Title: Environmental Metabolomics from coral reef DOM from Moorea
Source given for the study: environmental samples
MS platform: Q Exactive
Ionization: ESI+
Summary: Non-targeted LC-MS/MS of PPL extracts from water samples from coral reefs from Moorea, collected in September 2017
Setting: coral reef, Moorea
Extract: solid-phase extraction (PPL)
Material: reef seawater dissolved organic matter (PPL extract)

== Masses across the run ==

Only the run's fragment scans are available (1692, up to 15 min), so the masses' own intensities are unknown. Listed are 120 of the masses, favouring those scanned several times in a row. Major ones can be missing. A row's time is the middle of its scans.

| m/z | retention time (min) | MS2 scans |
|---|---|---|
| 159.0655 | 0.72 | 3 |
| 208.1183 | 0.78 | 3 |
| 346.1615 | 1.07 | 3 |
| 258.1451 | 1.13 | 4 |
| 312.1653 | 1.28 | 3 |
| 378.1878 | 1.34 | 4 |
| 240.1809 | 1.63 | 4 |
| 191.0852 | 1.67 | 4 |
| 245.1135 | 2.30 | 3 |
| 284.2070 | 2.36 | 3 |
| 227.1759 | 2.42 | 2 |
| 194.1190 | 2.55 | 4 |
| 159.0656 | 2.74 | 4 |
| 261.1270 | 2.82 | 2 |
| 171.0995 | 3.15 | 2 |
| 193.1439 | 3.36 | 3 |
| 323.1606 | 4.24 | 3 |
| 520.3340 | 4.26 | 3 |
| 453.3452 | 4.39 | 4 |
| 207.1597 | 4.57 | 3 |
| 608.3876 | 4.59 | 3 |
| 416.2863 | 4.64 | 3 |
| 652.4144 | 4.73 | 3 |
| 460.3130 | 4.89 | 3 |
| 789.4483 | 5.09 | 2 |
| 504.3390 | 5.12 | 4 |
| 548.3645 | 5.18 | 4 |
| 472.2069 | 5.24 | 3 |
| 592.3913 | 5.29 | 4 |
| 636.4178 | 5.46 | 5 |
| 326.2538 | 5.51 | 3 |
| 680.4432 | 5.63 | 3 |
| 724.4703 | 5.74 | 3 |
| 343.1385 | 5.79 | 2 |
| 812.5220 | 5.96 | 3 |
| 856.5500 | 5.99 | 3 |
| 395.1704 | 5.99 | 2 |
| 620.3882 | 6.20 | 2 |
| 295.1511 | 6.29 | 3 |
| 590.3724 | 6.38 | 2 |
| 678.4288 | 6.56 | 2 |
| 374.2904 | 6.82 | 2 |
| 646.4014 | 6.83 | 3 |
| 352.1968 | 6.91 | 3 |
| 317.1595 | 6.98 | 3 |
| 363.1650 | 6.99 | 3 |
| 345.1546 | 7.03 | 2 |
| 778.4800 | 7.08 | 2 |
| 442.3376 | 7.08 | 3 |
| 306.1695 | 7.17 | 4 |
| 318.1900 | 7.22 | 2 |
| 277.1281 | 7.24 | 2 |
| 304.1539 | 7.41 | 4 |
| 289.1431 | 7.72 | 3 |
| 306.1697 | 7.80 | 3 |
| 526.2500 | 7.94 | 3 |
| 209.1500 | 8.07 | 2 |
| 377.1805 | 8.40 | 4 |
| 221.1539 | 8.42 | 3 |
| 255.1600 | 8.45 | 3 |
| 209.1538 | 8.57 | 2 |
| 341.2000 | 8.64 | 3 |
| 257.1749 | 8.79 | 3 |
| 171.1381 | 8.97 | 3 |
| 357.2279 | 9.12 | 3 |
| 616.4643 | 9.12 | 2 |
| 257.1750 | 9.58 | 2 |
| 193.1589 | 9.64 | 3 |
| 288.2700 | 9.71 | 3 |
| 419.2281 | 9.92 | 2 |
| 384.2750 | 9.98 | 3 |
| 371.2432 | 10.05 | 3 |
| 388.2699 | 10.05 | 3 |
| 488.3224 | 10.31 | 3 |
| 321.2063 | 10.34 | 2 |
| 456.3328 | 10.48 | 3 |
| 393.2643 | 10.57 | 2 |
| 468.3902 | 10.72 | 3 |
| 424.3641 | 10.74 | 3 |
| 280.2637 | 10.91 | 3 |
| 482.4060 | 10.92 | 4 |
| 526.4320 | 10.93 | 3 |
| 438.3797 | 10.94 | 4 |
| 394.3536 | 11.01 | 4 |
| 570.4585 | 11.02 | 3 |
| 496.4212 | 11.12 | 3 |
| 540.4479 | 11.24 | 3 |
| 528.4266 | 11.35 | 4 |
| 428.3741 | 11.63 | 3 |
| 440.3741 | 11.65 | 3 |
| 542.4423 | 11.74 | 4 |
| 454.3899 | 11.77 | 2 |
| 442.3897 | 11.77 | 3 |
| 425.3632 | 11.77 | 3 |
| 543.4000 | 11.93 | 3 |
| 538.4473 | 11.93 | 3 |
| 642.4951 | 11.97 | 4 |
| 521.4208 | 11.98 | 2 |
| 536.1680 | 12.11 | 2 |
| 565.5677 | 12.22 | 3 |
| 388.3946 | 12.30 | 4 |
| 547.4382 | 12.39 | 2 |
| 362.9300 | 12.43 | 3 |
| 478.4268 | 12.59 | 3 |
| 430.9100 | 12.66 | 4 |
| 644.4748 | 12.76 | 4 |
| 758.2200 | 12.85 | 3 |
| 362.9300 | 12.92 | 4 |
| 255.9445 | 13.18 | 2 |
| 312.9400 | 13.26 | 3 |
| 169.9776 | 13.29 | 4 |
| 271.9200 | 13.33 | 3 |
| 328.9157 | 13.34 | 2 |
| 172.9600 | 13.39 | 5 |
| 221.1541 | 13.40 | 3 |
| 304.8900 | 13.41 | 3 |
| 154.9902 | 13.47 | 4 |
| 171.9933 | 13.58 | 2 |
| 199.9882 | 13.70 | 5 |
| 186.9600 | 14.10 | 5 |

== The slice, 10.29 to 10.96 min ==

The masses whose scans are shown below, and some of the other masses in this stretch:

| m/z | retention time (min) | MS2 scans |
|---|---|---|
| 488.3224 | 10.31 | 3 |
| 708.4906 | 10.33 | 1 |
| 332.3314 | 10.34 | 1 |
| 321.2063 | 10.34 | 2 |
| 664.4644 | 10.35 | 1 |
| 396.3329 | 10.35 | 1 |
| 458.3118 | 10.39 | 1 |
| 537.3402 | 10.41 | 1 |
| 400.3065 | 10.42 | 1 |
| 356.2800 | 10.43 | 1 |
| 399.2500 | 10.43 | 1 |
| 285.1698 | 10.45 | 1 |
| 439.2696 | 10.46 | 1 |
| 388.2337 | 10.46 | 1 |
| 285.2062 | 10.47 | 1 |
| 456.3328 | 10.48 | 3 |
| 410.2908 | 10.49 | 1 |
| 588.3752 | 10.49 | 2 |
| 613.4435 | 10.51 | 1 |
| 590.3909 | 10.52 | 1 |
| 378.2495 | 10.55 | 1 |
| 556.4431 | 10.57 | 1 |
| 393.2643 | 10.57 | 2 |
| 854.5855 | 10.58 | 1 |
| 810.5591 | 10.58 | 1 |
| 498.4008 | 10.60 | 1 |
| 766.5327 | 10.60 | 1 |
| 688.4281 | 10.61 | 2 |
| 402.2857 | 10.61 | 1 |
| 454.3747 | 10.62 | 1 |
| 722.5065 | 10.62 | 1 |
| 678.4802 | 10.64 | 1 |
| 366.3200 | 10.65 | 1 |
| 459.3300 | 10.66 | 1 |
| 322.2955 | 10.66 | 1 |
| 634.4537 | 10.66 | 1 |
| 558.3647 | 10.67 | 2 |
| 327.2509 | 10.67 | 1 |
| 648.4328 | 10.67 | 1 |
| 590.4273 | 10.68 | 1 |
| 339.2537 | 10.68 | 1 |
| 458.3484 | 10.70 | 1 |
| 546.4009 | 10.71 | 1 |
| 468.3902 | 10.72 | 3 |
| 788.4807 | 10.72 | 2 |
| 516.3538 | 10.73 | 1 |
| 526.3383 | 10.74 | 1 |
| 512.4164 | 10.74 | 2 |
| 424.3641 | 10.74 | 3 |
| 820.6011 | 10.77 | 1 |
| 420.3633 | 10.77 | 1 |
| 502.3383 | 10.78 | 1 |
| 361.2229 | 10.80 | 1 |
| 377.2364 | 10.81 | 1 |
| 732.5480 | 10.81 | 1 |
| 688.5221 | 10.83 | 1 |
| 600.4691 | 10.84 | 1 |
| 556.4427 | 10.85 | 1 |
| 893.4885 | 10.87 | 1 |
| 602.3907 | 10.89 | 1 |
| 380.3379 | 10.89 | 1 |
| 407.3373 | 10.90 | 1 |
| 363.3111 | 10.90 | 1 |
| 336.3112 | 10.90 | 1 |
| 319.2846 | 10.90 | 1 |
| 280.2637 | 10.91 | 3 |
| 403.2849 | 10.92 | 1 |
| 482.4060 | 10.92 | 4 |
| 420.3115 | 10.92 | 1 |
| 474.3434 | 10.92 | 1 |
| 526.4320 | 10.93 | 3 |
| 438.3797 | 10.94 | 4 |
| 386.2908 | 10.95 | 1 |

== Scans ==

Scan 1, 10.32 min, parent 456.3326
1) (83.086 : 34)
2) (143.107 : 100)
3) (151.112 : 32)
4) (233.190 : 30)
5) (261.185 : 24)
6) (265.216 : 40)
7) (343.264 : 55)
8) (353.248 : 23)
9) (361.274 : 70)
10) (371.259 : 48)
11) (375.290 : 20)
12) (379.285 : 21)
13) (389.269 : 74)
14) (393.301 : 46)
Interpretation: Likely formula C25H42O6 ([M+NH4]+, ion C25H46NO6+). Confidence 0.99.
Peak formulas, by exact mass: m/z 393.301 C24H41O4+ (CH5NO2 lost); m/z 389.269 C24H37O4+; m/z 379.285 C23H39O4+ (C2H7NO2 lost); m/z 375.290 C24H39O3+; m/z 371.259 C24H35O3+; m/z 361.274 C23H37O3+; m/z 353.248 C24H33O2+; m/z 343.264 C23H35O2+; m/z 265.216 C17H29O2+; m/z 233.190 C16H25O+; m/z 151.112 C10H15O+; m/z 143.107 C8H15O2+; m/z 83.086 C6H11+

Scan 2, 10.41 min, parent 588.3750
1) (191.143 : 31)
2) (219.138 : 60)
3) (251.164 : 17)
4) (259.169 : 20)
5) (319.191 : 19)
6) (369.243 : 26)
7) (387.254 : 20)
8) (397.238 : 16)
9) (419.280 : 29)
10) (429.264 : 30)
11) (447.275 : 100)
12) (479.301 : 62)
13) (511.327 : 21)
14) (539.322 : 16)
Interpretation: Tentative composition C30H54NO10+. Confidence 0.75.
Peak formulas, by exact mass: m/z 539.322 C29H47O9+; m/z 511.327 C28H47O8+ (C2H7NO2 lost); m/z 479.301 C27H43O7+; m/z 319.191 C19H27O4+; m/z 259.169 C17H23O2+; m/z 251.164 C15H23O3+; m/z 219.138 C14H19O2+; m/z 191.143 C13H19O+

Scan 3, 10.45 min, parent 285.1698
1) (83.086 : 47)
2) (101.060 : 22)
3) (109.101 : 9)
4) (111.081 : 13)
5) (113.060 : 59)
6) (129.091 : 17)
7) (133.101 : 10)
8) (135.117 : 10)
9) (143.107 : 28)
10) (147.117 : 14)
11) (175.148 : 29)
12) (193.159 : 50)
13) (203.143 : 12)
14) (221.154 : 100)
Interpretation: Likely formula C15H24O5 ([M+H]+, ion C15H25O5+). Confidence 0.81.
Peak formulas, by exact mass: m/z 221.154 C14H21O2+ (CH2O2 + H2O lost); m/z 203.143 C14H19O+; m/z 193.159 C13H21O+ (C2H4O4 lost); m/z 175.148 C13H19+; m/z 147.117 C11H15+; m/z 143.107 C8H15O2+; m/z 135.117 C10H15+; m/z 133.101 C10H13+; m/z 129.091 C7H13O2+; m/z 113.060 C6H9O2+; m/z 111.081 C7H11O+; m/z 109.101 C8H13+; m/z 101.060 C5H9O2+; m/z 83.086 C6H11+

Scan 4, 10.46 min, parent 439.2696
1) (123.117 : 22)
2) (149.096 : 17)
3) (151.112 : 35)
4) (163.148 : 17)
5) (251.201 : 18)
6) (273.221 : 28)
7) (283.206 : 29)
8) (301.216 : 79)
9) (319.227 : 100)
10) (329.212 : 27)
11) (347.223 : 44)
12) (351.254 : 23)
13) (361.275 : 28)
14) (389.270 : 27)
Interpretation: The ion is C24H39O7+. Confidence 0.99.
Peak formulas, by exact mass: m/z 361.275 C23H37O3+ (CH2O4 lost); m/z 351.254 C21H35O4+ (C3H4O3 lost); m/z 347.223 C21H31O4+ (C3H8O3 lost); m/z 329.212 C21H29O3+; m/z 319.227 C20H31O3+; m/z 301.216 C20H29O2+; m/z 273.221 C19H29O+; m/z 251.201 C16H27O2+; m/z 163.148 C12H19+; m/z 151.112 C10H15O+; m/z 149.096 C10H13O+; m/z 123.117 C9H15+

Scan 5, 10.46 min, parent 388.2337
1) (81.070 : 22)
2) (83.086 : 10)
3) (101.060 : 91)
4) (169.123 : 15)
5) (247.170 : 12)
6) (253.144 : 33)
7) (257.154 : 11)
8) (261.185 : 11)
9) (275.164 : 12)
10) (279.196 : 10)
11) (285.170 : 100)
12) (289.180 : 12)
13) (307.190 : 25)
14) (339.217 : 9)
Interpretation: Likely formula C19H30O7 ([M+NH4]+, ion C19H34NO7+). Confidence 0.85.
Peak formulas, by exact mass: m/z 307.190 C18H27O4+; m/z 289.180 C18H25O3+; m/z 285.170 C15H25O5+; m/z 279.196 C17H27O3+; m/z 275.164 C17H23O3+; m/z 261.185 C17H25O2+; m/z 257.154 C17H21O2+; m/z 253.144 C14H21O4+; m/z 247.170 C16H23O2+; m/z 169.123 C10H17O2+; m/z 101.060 C5H9O2+; m/z 83.086 C6H11+; m/z 81.070 C6H9+

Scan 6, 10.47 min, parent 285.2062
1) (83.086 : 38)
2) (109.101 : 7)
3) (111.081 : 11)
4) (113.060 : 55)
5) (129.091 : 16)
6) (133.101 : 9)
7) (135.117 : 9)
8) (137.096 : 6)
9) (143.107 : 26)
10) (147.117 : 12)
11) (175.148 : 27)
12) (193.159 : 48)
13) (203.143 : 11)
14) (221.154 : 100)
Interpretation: Likely formula C16H28O4 ([M+H]+, ion C16H29O4+). Confidence 0.89.
Peak formulas, by exact mass: m/z 221.154 C14H21O2+; m/z 203.143 C14H19O+; m/z 193.159 C13H21O+ (C3H8O3 lost); m/z 175.148 C13H19+; m/z 147.117 C11H15+; m/z 143.107 C8H15O2+; m/z 137.096 C9H13O+; m/z 135.117 C10H15+; m/z 133.101 C10H13+; m/z 129.091 C7H13O2+; m/z 113.060 C6H9O2+; m/z 111.081 C7H11O+; m/z 109.101 C8H13+; m/z 83.086 C6H11+

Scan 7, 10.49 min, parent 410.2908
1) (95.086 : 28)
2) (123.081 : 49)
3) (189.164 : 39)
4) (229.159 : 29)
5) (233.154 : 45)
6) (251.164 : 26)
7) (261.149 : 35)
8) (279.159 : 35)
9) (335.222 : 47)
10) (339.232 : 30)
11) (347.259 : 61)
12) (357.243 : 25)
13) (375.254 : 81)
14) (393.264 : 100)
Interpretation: Likely formula C23H36O5 ([M+NH4]+, ion C23H40NO5+). Confidence 0.98.
Peak formulas, by exact mass: m/z 393.264 C23H37O5+ (NH3 lost); m/z 375.254 C23H35O4+ (H2O + NH3 lost); m/z 357.243 C23H33O3+ (2 H2O + NH3 lost); m/z 347.259 C22H35O3+ (CH5NO2 lost); m/z 339.232 C23H31O2+; m/z 335.222 C20H31O4+ (C3H9NO lost); m/z 279.159 C16H23O4+; m/z 251.164 C15H23O3+; m/z 233.154 C15H21O2+; m/z 189.164 C14H21+; m/z 123.081 C8H11O+; m/z 95.086 C7H11+

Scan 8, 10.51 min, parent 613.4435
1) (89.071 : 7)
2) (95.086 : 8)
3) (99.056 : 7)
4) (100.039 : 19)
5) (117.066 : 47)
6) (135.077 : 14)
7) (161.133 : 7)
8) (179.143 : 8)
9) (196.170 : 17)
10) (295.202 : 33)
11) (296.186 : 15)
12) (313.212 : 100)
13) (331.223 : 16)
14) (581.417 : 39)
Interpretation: Likely formula C33H60N2O8 ([M+H]+, ion C33H61N2O8+). Confidence 0.90.
Peak formulas, by exact mass: m/z 581.417 C32H57N2O7+ (CH4O lost); m/z 331.223 C16H31N2O5+; m/z 313.212 C16H29N2O4+; m/z 296.186 C16H26NO4+; m/z 295.202 C16H27N2O3+; m/z 196.170 C12H22NO+; m/z 179.143 C12H19O+; m/z 161.133 C12H17+; m/z 135.077 C4H11N2O3+; m/z 117.066 C4H9N2O2+; m/z 100.039 C4H6NO2+; m/z 99.056 C4H7N2O+; m/z 95.086 C7H11+; m/z 89.071 C3H9N2O+

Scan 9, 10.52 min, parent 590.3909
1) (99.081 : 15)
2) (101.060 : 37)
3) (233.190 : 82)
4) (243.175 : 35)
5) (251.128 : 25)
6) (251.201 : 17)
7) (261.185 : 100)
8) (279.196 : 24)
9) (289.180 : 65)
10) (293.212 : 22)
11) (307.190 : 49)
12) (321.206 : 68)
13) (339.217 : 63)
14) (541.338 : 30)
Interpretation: Likely formula C30H52O10 ([M+NH4]+, ion C30H56NO10+). A better scan would help confirm this. Confidence 0.81.
Peak formulas, by exact mass: m/z 541.338 C29H49O9+; m/z 339.217 C19H31O5+; m/z 321.206 C19H29O4+; m/z 307.190 C18H27O4+; m/z 293.212 C18H29O3+; m/z 289.180 C18H25O3+; m/z 279.196 C17H27O3+; m/z 261.185 C17H25O2+; m/z 251.201 C16H27O2+; m/z 251.128 C14H19O4+; m/z 243.175 C17H23O+; m/z 233.190 C16H25O+; m/z 101.060 C5H9O2+; m/z 99.081 C6H11O+
Ranked candidates for C30H52O10 [M+NH4]+: CC(C)(C)CC(C)(C)c1ccc(OCCOCCOCCOCCOCCOCCOCCOCC(=O)O)cc1 (in silico), p=14%; CCCCCCCCc1ccc(OCCOCCOCCOCCOCCOCCOCCOCC(=O)O)cc1, p=6%; something else, p=80%

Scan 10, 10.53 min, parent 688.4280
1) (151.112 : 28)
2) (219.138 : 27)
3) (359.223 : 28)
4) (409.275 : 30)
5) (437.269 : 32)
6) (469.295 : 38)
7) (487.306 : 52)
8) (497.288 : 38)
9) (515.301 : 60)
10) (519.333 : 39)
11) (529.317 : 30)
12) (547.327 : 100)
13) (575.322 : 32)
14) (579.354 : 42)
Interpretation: No confident match or formula.

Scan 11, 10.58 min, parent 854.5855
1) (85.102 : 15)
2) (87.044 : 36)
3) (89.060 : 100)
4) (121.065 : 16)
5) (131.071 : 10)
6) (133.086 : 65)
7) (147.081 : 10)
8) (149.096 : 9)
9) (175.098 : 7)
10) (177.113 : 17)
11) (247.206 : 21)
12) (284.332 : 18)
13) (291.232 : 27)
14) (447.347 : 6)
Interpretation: Tentatively CCCCCCCCCc1ccc(OCCOCCOCCOCCOCCOCCOCCOCCOCCOCCOCCOCCOCCOCCO)cc1 or a related isomer (C43H80O15, [M+NH4]+). Confidence 0.52.
Peak formulas, by exact mass: m/z 447.347 C28H47O4+; m/z 291.232 C19H31O2+; m/z 284.332 C19H42N+; m/z 247.206 C17H27O+; m/z 177.113 C8H17O4+; m/z 175.098 C8H15O4+; m/z 149.096 C10H13O+; m/z 147.081 C10H11O+; m/z 133.086 C6H13O3+; m/z 131.071 C6H11O3+; m/z 121.065 C8H9O+; m/z 89.060 C4H9O2+; m/z 87.044 C4H7O2+; m/z 85.102 C6H13+
Ranked candidates for C43H80O15 [M+NH4]+: CCCCCCCCCc1ccc(OCCOCCOCCOCCOCCOCCOCCOCCOCCOCCOCCOCCOCCOCCO)cc1, p=33%; CCC(C)CCC(CC)c1ccc(OCCOCCOCCOCCOCCOCCOCCOCCOCCOCCOCCOCCOCCOCCO)cc1, p=6%; CCCCCCC(C)(C)c1ccc(OCCOCCOCCOCCOCCOCCOCCOCCOCCOCCOCCOCCOCCOCCO)cc1, p=4%; something else, p=57%

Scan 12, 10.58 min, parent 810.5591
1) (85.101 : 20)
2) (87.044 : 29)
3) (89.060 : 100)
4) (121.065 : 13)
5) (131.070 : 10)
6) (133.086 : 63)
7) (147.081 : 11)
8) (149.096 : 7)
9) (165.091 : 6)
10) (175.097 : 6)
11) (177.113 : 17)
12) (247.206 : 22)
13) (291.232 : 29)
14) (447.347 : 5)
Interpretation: Tentatively CCCCCCCCCc1ccc(OCCOCCOCCOCCOCCOCCOCCOCCOCCOCCOCCOCCOCCO)cc1 or a related isomer (C41H76O14, [M+NH4]+). Confidence 0.52.
Peak formulas, by exact mass: m/z 291.232 C19H31O2+; m/z 247.206 C17H27O+; m/z 177.113 C8H17O4+; m/z 175.097 C8H15O4+; m/z 165.091 C10H13O2+; m/z 149.096 C10H13O+; m/z 147.081 C10H11O+; m/z 133.086 C6H13O3+; m/z 131.070 C6H11O3+; m/z 121.065 C8H9O+; m/z 89.060 C4H9O2+; m/z 87.044 C4H7O2+; m/z 85.101 C6H13+
Ranked candidates for C41H76O14 [M+NH4]+: CCCCCCCCCc1ccc(OCCOCCOCCOCCOCCOCCOCCOCCOCCOCCOCCOCCOCCO)cc1, p=23%; CCCCCCC(C)(C)c1ccc(OCCOCCOCCOCCOCCOCCOCCOCCOCCOCCOCCOCCOCCO)cc1, p=5%; CCC(C)CCC(CC)c1ccc(OCCOCCOCCOCCOCCOCCOCCOCCOCCOCCOCCOCCOCCO)cc1, p=5%; CCCCCC(C)(CC)c1ccc(OCCOCCOCCOCCOCCOCCOCCOCCOCCOCCOCCOCCOCCO)cc1, p=3%; something else, p=64%

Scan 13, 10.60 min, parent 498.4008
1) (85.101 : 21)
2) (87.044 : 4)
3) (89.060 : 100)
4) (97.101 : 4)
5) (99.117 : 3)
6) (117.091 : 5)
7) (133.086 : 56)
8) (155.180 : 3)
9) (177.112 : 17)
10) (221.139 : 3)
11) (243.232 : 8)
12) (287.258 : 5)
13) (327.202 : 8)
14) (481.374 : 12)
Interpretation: Tentatively CCCCCCCCCCCOCCOCCOCCOCCOCCOCCOCCO or a related isomer (C25H52O8, [M+NH4]+). Confidence 0.56. Class: Organooxygen compounds.
Peak formulas, by exact mass: m/z 481.374 C25H53O8+ (NH3 lost); m/z 327.202 C14H31O8+; m/z 243.232 C15H31O2+; m/z 177.112 C8H17O4+; m/z 133.086 C6H13O3+; m/z 117.091 C6H13O2+; m/z 97.101 C7H13+; m/z 89.060 C4H9O2+; m/z 85.101 C6H13+

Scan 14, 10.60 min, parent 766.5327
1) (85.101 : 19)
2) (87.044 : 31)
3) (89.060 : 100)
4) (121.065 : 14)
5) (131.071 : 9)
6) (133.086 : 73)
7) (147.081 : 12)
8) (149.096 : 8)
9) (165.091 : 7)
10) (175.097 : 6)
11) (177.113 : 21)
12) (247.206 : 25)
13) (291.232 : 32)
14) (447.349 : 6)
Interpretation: Tentatively CCCCCCCCCc1ccc(OCCOCCOCCOCCOCCOCCOCCOCCOCCOCCOCCOCCO)cc1 or a related isomer (C39H72O13, [M+NH4]+). Confidence 0.52.
Peak formulas, by exact mass: m/z 291.232 C19H31O2+; m/z 247.206 C17H27O+; m/z 177.113 C8H17O4+; m/z 175.097 C8H15O4+; m/z 165.091 C10H13O2+; m/z 149.096 C10H13O+; m/z 147.081 C10H11O+; m/z 133.086 C6H13O3+; m/z 131.071 C6H11O3+; m/z 121.065 C8H9O+; m/z 89.060 C4H9O2+; m/z 87.044 C4H7O2+; m/z 85.101 C6H13+
Ranked candidates for C39H72O13 [M+NH4]+: CCCCCCCCCc1ccc(OCCOCCOCCOCCOCCOCCOCCOCCOCCOCCOCCOCCO)cc1, p=33%; CCCCCCC(C)(C)c1ccc(OCCOCCOCCOCCOCCOCCOCCOCCOCCOCCOCCOCCO)cc1, p=4%; something else, p=63%

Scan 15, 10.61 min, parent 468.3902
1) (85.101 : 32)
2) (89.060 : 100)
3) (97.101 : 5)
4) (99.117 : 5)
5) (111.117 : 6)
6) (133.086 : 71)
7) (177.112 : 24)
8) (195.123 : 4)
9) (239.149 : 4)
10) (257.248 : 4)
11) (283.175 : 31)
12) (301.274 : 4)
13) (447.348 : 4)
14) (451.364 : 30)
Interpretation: Likely formula C24H50O7 ([M+NH4]+, ion C24H54NO7+). Confidence 0.82.
Peak formulas, by exact mass: m/z 451.364 C24H51O7+ (NH3 lost); m/z 283.175 C12H27O7+; m/z 257.248 C16H33O2+; m/z 195.123 C8H19O5+; m/z 111.117 C8H15+; m/z 99.117 C7H15+; m/z 97.101 C7H13+; m/z 85.101 C6H13+
Ranked candidates for C24H50O7 [M+NH4]+: Hexaethylene glycol monododecyl ether, CCCCCCCCCCCCOCCOCCOCCOCCOCCOCCO, p=38%; CCCCCCCCCCC(C)OCCOCCOCCOCCOCCOCCO (in silico), p=5%; something else, p=57%

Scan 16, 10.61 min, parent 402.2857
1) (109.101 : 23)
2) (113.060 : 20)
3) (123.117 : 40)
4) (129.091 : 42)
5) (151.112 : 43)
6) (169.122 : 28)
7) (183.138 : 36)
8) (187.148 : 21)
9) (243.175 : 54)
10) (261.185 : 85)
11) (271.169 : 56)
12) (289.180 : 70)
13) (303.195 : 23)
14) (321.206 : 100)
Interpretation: Likely formula C21H36O6 ([M+NH4]+, ion C21H40NO6+). Confidence 0.97.
Peak formulas, by exact mass: m/z 321.206 C19H29O4+; m/z 303.195 C19H27O3+; m/z 289.180 C18H25O3+; m/z 271.169 C18H23O2+; m/z 187.148 C14H19+; m/z 183.138 C11H19O2+; m/z 169.122 C10H17O2+; m/z 151.112 C10H15O+; m/z 129.091 C7H13O2+; m/z 123.117 C9H15+; m/z 113.060 C6H9O2+; m/z 109.101 C8H13+

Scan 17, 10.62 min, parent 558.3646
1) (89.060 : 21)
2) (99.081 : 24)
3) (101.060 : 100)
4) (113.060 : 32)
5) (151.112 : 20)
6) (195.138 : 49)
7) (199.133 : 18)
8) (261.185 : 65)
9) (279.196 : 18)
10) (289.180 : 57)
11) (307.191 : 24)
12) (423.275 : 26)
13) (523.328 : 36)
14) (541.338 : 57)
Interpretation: Likely formula C29H48O9 ([M+NH4]+, ion C29H52NO9+). Confidence 0.94.
Peak formulas, by exact mass: m/z 541.338 C29H49O9+ (NH3 lost); m/z 523.328 C29H47O8+ (H2O + NH3 lost); m/z 423.275 C24H39O6+; m/z 307.191 C18H27O4+; m/z 289.180 C18H25O3+; m/z 279.196 C17H27O3+; m/z 261.185 C17H25O2+; m/z 199.133 C11H19O3+; m/z 195.138 C12H19O2+; m/z 151.112 C10H15O+; m/z 113.060 C6H9O2+; m/z 101.060 C5H9O2+; m/z 99.081 C6H11O+; m/z 89.060 C4H9O2+

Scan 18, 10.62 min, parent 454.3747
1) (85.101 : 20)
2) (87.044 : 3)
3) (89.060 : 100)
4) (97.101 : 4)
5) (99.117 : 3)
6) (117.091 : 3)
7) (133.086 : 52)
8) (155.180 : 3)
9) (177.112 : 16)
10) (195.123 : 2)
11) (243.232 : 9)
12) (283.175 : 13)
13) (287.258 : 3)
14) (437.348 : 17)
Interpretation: Tentatively CCCCCCCCCCCOCCOCCOCCOCCOCCOCCO or a related isomer (C23H48O7, [M+NH4]+). Confidence 0.66. Class: Organooxygen compounds.
Peak formulas, by exact mass: m/z 437.348 C23H49O7+ (NH3 lost); m/z 283.175 C12H27O7+; m/z 243.232 C15H31O2+; m/z 177.112 C8H17O4+; m/z 133.086 C6H13O3+; m/z 89.060 C4H9O2+; m/z 85.101 C6H13+

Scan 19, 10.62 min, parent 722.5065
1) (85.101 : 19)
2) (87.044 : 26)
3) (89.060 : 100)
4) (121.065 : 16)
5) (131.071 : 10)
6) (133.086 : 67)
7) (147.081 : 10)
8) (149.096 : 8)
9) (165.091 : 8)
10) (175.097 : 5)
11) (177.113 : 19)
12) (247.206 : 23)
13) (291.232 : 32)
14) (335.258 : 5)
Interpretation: Tentatively CCCCCCCCCc1ccc(OCCOCCOCCOCCOCCOCCOCCOCCOCCOCCOCCO)cc1 or a related isomer (C37H68O12, [M+NH4]+). Confidence 0.52.
Peak formulas, by exact mass: m/z 335.258 C21H35O3+; m/z 291.232 C19H31O2+; m/z 247.206 C17H27O+; m/z 177.113 C8H17O4+; m/z 175.097 C8H15O4+; m/z 165.091 C10H13O2+; m/z 149.096 C10H13O+; m/z 147.081 C10H11O+; m/z 133.086 C6H13O3+; m/z 131.071 C6H11O3+; m/z 121.065 C8H9O+; m/z 89.060 C4H9O2+; m/z 87.044 C4H7O2+; m/z 85.101 C6H13+
Ranked candidates for C37H68O12 [M+NH4]+: CCCCCCCCCc1ccc(OCCOCCOCCOCCOCCOCCOCCOCCOCCOCCOCCO)cc1, p=34%; CCCCCCC(C)(C)c1ccc(OCCOCCOCCOCCOCCOCCOCCOCCOCCOCCOCCO)cc1, p=9%; CCC(C)CCC(CC)c1ccc(OCCOCCOCCOCCOCCOCCOCCOCCOCCOCCOCCO)cc1, p=4%; something else, p=53%

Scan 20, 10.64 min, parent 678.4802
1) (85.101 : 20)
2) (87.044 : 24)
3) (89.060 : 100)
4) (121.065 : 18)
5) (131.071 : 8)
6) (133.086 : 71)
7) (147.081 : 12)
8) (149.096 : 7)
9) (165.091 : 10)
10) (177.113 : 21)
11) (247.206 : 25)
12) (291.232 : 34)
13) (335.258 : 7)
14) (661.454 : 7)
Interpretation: Tentatively CCCCCCCCCc1ccc(OCCOCCOCCOCCOCCOCCOCCOCCOCCOCCO)cc1 or a related isomer (C35H64O11, [M+NH4]+). Confidence 0.52.
Peak formulas, by exact mass: m/z 661.454 C35H65O11+ (NH3 lost); m/z 335.258 C21H35O3+; m/z 291.232 C19H31O2+; m/z 247.206 C17H27O+; m/z 177.113 C8H17O4+; m/z 165.091 C10H13O2+; m/z 149.096 C10H13O+; m/z 147.081 C10H11O+; m/z 133.086 C6H13O3+; m/z 131.071 C6H11O3+; m/z 121.065 C8H9O+; m/z 89.060 C4H9O2+; m/z 87.044 C4H7O2+; m/z 85.101 C6H13+
Ranked candidates for C35H64O11 [M+NH4]+: CCCCCCCCCc1ccc(OCCOCCOCCOCCOCCOCCOCCOCCOCCOCCO)cc1, p=18%; CCCCCCC(C)(C)c1ccc(OCCOCCOCCOCCOCCOCCOCCOCCOCCOCCO)cc1, p=14%; CC(C)CC(C)CC(C)c1ccc(OCCOCCOCCOCCOCCOCCOCCOCCOCCOCCO)cc1, p=6%; something else, p=62%

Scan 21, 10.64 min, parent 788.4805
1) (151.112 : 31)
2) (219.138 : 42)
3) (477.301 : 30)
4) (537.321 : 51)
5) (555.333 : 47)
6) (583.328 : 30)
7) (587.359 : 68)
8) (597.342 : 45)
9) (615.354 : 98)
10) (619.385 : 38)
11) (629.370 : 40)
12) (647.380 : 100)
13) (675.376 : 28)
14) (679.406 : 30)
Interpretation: No confident match or formula.

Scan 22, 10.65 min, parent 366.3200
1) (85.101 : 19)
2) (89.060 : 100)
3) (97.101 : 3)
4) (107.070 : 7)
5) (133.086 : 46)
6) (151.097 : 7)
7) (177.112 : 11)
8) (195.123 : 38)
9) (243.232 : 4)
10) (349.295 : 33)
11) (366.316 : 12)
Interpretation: Likely formula C19H40O5 ([M+NH4]+, ion C19H44NO5+). Confidence 0.99.
Peak formulas, by exact mass: m/z 349.295 C19H41O5+ (NH3 lost); m/z 195.123 C8H19O5+; m/z 151.097 C6H15O4+; m/z 107.070 C4H11O3+; m/z 85.101 C6H13+
Ranked candidates for C19H40O5 [M+NH4]+: 2-[2-[2-(2-undecoxyethoxy)ethoxy]ethoxy]ethanol, CCCCCCCCCCCOCCOCCOCCOCCO, p=49%; something else, p=51%

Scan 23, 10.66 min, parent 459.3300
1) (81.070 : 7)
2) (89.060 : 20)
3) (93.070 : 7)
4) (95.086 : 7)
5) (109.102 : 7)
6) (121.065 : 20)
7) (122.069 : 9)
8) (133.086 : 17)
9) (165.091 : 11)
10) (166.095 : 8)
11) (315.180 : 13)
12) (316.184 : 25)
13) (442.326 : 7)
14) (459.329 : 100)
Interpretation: Elutes with scan 18, and together they fit one molecule, C23H48O7, as [M+NH4]+ there and [M+Na]+ here. Going by this scan only: Small ions: 109.102 C8H13+, 95.086 C7H11+, 93.070 C7H9+, 89.060 C4H9O2+, 81.070 C6H9+. Commonly read as 89.060 (polyethylene glycol unit), though other structures fit.

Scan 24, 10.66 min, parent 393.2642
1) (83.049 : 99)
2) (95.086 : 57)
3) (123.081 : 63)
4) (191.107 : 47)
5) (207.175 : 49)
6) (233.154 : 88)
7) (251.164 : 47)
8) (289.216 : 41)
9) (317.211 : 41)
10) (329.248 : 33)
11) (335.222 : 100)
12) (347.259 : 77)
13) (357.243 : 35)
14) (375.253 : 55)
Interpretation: Appears at about the same time as scan 7, and together they fit one molecule, C23H36O5, as [M+NH4]+ there and [M+H]+ here. The ion is then C23H37O5+.
Peak formulas, by exact mass: m/z 375.253 C23H35O4+ (H2O lost); m/z 357.243 C23H33O3+ (2 H2O lost); m/z 347.259 C22H35O3+ (CH2O2 lost); m/z 335.222 C20H31O4+ (C3H6O lost); m/z 329.248 C22H33O2+ (CH2O2 + H2O lost); m/z 317.211 C20H29O3+ (C3H8O2 lost); m/z 289.216 C19H29O2+; m/z 251.164 C15H23O3+; m/z 233.154 C15H21O2+; m/z 207.175 C14H23O+; m/z 191.107 C12H15O2+; m/z 123.081 C8H11O+; m/z 95.086 C7H11+; m/z 83.049 C5H7O+

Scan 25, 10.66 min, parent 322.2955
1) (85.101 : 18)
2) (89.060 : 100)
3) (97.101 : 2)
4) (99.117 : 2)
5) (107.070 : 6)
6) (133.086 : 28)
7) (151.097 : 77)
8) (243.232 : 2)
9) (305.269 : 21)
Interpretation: Tentatively 2-[2-(2-undecoxyethoxy)ethoxy]ethanol, CCCCCCCCCCCOCCOCCOCCO or a related isomer (C17H36O4, [M+NH4]+). Confidence 0.69.
Peak formulas, by exact mass: m/z 305.269 C17H37O4+ (NH3 lost); m/z 151.097 C6H15O4+; m/z 107.070 C4H11O3+; m/z 85.101 C6H13+

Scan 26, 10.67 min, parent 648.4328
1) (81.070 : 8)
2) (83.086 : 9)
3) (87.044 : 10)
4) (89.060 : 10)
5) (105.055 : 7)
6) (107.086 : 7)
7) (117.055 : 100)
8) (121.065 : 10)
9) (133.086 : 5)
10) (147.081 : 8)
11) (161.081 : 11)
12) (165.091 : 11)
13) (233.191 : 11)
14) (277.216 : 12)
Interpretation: Tentatively CCCCCCCCc1ccc(OCCOCCOCCOCCOCCOCCOCCOCCOCC(=O)OC)cc1 or a related isomer (C33H58O11, [M+NH4]+). Confidence 0.50.
Peak formulas, by exact mass: m/z 277.216 C18H29O2+; m/z 233.191 C16H25O+; m/z 165.091 C10H13O2+; m/z 161.081 C7H13O4+; m/z 147.081 C10H11O+; m/z 133.086 C6H13O3+; m/z 121.065 C8H9O+; m/z 117.055 C5H9O3+; m/z 107.086 C8H11+; m/z 105.055 C4H9O3+; m/z 89.060 C4H9O2+; m/z 87.044 C4H7O2+; m/z 83.086 C6H11+; m/z 81.070 C6H9+
Ranked candidates for C33H58O11 [M+NH4]+: CCCCCCCCc1ccc(OCCOCCOCCOCCOCCOCCOCCOCCOCC(=O)OC)cc1, p=18%; CCCCCCCCc1ccc(OCCOCCOCCOCCOCCOCCOCCOCCOCCC(=O)O)cc1, p=5%; something else, p=77%

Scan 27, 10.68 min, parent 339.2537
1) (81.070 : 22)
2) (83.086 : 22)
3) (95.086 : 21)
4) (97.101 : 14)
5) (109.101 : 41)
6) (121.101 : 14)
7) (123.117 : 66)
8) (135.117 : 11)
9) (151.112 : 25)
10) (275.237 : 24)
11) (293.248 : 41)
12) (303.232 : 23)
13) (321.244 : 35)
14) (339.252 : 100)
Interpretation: Likely formula C20H34O4 ([M+H]+, ion C20H35O4+). Confidence 0.81.
Peak formulas, by exact mass: m/z 339.252 C20H35O4+ (precursor); m/z 321.244 C20H33O3+ (H2O lost); m/z 303.232 C20H31O2+ (2 H2O lost); m/z 293.248 C19H33O2+ (CH2O2 lost); m/z 275.237 C19H31O+ (CH2O2 + H2O lost); m/z 151.112 C10H15O+; m/z 135.117 C10H15+; m/z 123.117 C9H15+; m/z 121.101 C9H13+; m/z 109.101 C8H13+; m/z 97.101 C7H13+; m/z 95.086 C7H11+; m/z 83.086 C6H11+; m/z 81.070 C6H9+

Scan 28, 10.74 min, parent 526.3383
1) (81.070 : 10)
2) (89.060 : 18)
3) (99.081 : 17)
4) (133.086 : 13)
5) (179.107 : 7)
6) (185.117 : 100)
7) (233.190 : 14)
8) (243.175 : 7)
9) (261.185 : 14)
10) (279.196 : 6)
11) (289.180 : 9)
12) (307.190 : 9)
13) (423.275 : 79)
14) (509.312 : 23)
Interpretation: Likely formula C28H44O8 ([M+NH4]+, ion C28H48NO8+). Confidence 0.93.
Peak formulas, by exact mass: m/z 509.312 C28H45O8+ (NH3 lost); m/z 423.275 C24H39O6+; m/z 307.190 C18H27O4+; m/z 289.180 C18H25O3+; m/z 279.196 C17H27O3+; m/z 261.185 C17H25O2+; m/z 243.175 C17H23O+; m/z 233.190 C16H25O+; m/z 185.117 C10H17O3+; m/z 179.107 C11H15O2+; m/z 99.081 C6H11O+; m/z 81.070 C6H9+

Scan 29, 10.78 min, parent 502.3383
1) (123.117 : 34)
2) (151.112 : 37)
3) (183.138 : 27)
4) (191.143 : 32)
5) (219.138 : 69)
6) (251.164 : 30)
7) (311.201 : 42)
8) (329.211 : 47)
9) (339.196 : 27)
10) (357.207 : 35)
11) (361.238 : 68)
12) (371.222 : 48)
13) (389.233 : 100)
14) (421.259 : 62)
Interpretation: Likely formula C26H44O8 ([M+NH4]+, ion C26H48NO8+). Confidence 0.98.
Peak formulas, by exact mass: m/z 421.259 C24H37O6+; m/z 389.233 C23H33O5+; m/z 371.222 C23H31O4+; m/z 251.164 C15H23O3+; m/z 219.138 C14H19O2+; m/z 191.143 C13H19O+; m/z 183.138 C11H19O2+; m/z 151.112 C10H15O+; m/z 123.117 C9H15+

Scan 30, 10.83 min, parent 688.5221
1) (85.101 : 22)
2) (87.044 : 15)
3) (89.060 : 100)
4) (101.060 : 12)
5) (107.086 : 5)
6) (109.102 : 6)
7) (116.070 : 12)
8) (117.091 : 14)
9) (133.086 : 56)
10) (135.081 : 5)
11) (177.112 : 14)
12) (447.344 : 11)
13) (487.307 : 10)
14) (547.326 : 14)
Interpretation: Likely formula C34H70O12 ([M+NH4]+, ion C34H74NO12+). Confidence 0.93. Class: Organooxygen compounds.
Peak formulas, by exact mass: m/z 177.112 C8H17O4+; m/z 135.081 C9H11O+; m/z 133.086 C6H13O3+; m/z 117.091 C6H13O2+; m/z 109.102 C8H13+; m/z 107.086 C8H11+; m/z 101.060 C5H9O2+; m/z 89.060 C4H9O2+; m/z 87.044 C4H7O2+; m/z 85.101 C6H13+
Ranked candidates for C34H70O12 [M+NH4]+: CCCCCCCCCCCCOCCOCCOCCOCCOCCOCCOCCOCCOCCOCCOCCO, p=50%; something else, p=50%

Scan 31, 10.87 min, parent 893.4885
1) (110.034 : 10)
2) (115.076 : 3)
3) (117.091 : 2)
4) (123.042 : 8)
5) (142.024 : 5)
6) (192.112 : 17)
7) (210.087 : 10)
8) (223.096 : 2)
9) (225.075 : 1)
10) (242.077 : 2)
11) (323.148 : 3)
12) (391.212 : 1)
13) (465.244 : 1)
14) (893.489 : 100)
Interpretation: Small ions: 110.034 C4H4N3O+.

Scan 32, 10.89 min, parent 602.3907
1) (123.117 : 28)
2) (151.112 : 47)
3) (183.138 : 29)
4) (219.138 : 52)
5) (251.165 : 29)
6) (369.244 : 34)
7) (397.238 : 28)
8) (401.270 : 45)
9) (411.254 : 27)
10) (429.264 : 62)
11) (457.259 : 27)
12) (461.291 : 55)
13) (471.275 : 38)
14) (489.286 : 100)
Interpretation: Small ions: 123.117 C9H15+.

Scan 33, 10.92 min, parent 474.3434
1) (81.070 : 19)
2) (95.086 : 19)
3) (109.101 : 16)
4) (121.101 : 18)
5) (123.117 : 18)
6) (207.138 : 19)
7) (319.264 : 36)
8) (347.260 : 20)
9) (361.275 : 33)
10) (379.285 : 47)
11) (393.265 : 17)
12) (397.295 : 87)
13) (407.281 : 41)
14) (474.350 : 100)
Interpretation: Tentative composition C23H49NNaO7+. Another ion of the same compound would help confirm this. Confidence 0.54.
Peak formulas, by exact mass: m/z 347.260 C22H35O3+; m/z 319.264 C21H35O2+; m/z 207.138 C13H19O2+; m/z 123.117 C9H15+; m/z 121.101 C9H13+; m/z 109.101 C8H13+; m/z 95.086 C7H11+; m/z 81.070 C6H9+

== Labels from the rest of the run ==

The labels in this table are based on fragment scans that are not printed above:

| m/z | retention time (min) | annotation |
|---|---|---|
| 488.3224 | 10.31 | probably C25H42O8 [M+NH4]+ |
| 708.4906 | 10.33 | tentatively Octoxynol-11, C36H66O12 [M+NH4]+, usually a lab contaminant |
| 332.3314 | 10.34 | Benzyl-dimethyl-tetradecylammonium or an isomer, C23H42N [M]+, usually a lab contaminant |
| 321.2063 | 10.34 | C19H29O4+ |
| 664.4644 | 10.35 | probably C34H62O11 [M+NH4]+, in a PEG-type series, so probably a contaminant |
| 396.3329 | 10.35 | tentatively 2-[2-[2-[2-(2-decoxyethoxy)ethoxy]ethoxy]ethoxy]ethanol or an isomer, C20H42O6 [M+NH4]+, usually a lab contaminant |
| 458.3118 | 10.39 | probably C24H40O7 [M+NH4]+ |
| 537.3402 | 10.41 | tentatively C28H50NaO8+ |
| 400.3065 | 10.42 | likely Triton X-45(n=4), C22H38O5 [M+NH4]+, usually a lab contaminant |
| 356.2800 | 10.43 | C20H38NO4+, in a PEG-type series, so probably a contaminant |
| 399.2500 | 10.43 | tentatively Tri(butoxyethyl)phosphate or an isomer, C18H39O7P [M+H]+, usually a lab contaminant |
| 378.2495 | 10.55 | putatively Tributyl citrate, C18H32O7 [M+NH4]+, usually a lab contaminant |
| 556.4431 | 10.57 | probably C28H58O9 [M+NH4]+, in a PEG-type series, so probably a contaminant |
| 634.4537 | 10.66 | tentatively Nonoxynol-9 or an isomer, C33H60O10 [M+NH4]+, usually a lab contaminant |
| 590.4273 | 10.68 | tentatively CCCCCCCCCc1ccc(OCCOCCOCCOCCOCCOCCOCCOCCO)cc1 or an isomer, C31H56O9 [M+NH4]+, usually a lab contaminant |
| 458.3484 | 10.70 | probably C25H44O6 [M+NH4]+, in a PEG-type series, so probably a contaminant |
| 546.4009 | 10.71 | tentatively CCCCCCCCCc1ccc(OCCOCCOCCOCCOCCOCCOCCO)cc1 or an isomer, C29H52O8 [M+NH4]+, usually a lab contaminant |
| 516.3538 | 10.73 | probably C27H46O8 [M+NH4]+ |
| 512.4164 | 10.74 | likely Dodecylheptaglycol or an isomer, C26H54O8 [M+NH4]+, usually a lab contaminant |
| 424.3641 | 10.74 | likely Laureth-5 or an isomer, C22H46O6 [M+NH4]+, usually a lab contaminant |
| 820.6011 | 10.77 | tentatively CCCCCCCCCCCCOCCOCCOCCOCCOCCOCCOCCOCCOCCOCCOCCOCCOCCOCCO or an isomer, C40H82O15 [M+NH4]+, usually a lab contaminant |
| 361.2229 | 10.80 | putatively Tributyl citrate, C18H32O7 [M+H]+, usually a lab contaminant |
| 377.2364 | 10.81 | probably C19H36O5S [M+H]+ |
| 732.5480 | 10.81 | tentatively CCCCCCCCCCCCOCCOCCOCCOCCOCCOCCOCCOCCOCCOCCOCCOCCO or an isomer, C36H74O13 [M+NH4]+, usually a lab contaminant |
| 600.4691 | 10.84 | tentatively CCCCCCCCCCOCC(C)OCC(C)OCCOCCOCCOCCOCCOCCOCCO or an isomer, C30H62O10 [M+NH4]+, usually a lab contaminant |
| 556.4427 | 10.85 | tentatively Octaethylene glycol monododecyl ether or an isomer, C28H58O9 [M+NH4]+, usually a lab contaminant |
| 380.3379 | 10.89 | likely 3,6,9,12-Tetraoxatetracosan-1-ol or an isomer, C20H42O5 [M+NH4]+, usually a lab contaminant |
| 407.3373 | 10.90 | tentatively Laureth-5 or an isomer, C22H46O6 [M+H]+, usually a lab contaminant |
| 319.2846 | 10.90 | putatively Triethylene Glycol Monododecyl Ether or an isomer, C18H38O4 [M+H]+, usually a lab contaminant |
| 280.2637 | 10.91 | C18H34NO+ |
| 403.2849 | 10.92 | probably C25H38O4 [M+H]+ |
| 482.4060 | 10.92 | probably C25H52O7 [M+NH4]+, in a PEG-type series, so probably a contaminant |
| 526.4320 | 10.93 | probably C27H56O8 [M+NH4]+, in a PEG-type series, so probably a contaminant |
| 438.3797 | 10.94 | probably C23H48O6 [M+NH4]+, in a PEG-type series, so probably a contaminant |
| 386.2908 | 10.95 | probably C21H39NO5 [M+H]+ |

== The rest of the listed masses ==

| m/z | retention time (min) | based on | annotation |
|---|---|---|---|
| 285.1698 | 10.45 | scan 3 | probably C15H24O5 [M+H]+ |
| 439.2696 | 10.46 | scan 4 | C24H39O7+ |
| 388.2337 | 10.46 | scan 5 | probably C19H30O7 [M+NH4]+ |
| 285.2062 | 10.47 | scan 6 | probably C16H28O4 [M+H]+ |
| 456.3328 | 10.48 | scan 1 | probably C25H42O6 [M+NH4]+ |
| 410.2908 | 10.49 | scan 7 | probably C23H36O5 [M+NH4]+ |
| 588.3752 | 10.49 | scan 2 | tentatively C30H54NO10+ |
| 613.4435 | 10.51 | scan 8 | probably C33H60N2O8 [M+H]+ |
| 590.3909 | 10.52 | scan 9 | probably C30H52O10 [M+NH4]+ |
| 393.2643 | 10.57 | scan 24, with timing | probably [M+H]+ of the molecule that gives 410.2908 (C23H36O5) |
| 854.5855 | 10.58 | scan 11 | tentatively CCCCCCCCCc1ccc(OCCOCCOCCOCCOCCOCCOCCOCCOCCOCCOCCOCCOCCOCCO)cc1 or an isomer, C43H80O15 [M+NH4]+, usually a lab contaminant |
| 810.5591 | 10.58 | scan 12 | tentatively CCCCCCCCCc1ccc(OCCOCCOCCOCCOCCOCCOCCOCCOCCOCCOCCOCCOCCO)cc1 or an isomer, C41H76O14 [M+NH4]+, usually a lab contaminant |
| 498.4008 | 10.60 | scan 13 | tentatively CCCCCCCCCCCOCCOCCOCCOCCOCCOCCOCCO or an isomer, C25H52O8 [M+NH4]+, usually a lab contaminant |
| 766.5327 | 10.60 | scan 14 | tentatively CCCCCCCCCc1ccc(OCCOCCOCCOCCOCCOCCOCCOCCOCCOCCOCCOCCO)cc1 or an isomer, C39H72O13 [M+NH4]+, usually a lab contaminant |
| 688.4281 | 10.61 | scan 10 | unknown |
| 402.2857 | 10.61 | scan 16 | probably C21H36O6 [M+NH4]+ |
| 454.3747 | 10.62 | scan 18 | tentatively CCCCCCCCCCCOCCOCCOCCOCCOCCOCCO or an isomer, C23H48O7 [M+NH4]+, usually a lab contaminant |
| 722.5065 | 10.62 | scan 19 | tentatively CCCCCCCCCc1ccc(OCCOCCOCCOCCOCCOCCOCCOCCOCCOCCOCCO)cc1 or an isomer, C37H68O12 [M+NH4]+, usually a lab contaminant |
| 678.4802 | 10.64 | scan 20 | tentatively CCCCCCCCCc1ccc(OCCOCCOCCOCCOCCOCCOCCOCCOCCOCCO)cc1 or an isomer, C35H64O11 [M+NH4]+, usually a lab contaminant |
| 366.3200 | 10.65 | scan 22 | probably C19H40O5 [M+NH4]+ |
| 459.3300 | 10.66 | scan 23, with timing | probably [M+Na]+ of the molecule that gives 454.3747 (tentatively CCCCCCCCCCCOCCOCCOCCOCCOCCOCCO or an isomer), usually a lab contaminant |
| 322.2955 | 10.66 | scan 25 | tentatively 2-[2-(2-undecoxyethoxy)ethoxy]ethanol or an isomer, C17H36O4 [M+NH4]+, usually a lab contaminant |
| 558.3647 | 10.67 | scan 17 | probably C29H48O9 [M+NH4]+ |
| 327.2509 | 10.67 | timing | probably [M+Na]+ of the molecule that gives 322.2955 (tentatively 2-[2-(2-undecoxyethoxy)ethoxy]ethanol or an isomer), usually a lab contaminant |
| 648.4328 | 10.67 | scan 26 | tentatively CCCCCCCCc1ccc(OCCOCCOCCOCCOCCOCCOCCOCCOCC(=O)OC)cc1 or an isomer, C33H58O11 [M+NH4]+, usually a lab contaminant |
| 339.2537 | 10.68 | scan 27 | probably C20H34O4 [M+H]+ |
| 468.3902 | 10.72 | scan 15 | probably C24H50O7 [M+NH4]+, in a PEG-type series, so probably a contaminant |
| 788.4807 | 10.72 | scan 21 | unknown |
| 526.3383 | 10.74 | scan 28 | probably C28H44O8 [M+NH4]+ |
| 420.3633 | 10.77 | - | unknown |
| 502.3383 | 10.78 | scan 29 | probably C26H44O8 [M+NH4]+ |
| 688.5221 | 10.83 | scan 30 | probably C34H70O12 [M+NH4]+ |
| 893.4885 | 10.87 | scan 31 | unknown |
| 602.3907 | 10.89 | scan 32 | unknown |
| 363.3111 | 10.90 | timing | probably [M+H]+ of the molecule that gives 380.3379 (likely 3,6,9,12-Tetraoxatetracosan-1-ol or an isomer), usually a lab contaminant |
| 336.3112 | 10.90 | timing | probably [M+NH4]+ of the molecule that gives 319.2846 (putatively Triethylene Glycol Monododecyl Ether or an isomer), usually a lab contaminant |
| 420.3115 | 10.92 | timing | probably [M+NH4]+ of the molecule that gives 403.2849 (C25H38O4) |
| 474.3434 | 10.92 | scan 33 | tentatively C23H49NNaO7+ |

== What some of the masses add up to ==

- At 10.49 min, 2 masses probably come from one molecule, C23H36O5: 410.2908 [M+NH4]+ and 393.2643 [M+H]+.
- At 10.62 min, 2 masses probably come from one molecule, tentatively CCCCCCCCCCCOCCOCCOCCOCCOCCOCCO or an isomer (C23H48O7), usually a lab contaminant: 454.3747 [M+NH4]+ and 459.3300 [M+Na]+.
- At 10.66 min, 2 masses probably come from one molecule, tentatively 2-[2-(2-undecoxyethoxy)ethoxy]ethanol or an isomer (C17H36O4), usually a lab contaminant: 322.2955 [M+NH4]+ and 327.2509 [M+Na]+.
- At 10.89 min, 2 masses probably come from one molecule, likely 3,6,9,12-Tetraoxatetracosan-1-ol or an isomer (C20H42O5), usually a lab contaminant: 380.3379 [M+NH4]+ and 363.3111 [M+H]+.
- At 10.90 min, 2 masses probably come from one molecule, putatively Triethylene Glycol Monododecyl Ether or an isomer (C18H38O4), usually a lab contaminant: 319.2846 [M+H]+ and 336.3112 [M+NH4]+.
- At 10.92 min, 2 masses probably come from one molecule, C25H38O4: 403.2849 [M+H]+ and 420.3115 [M+NH4]+.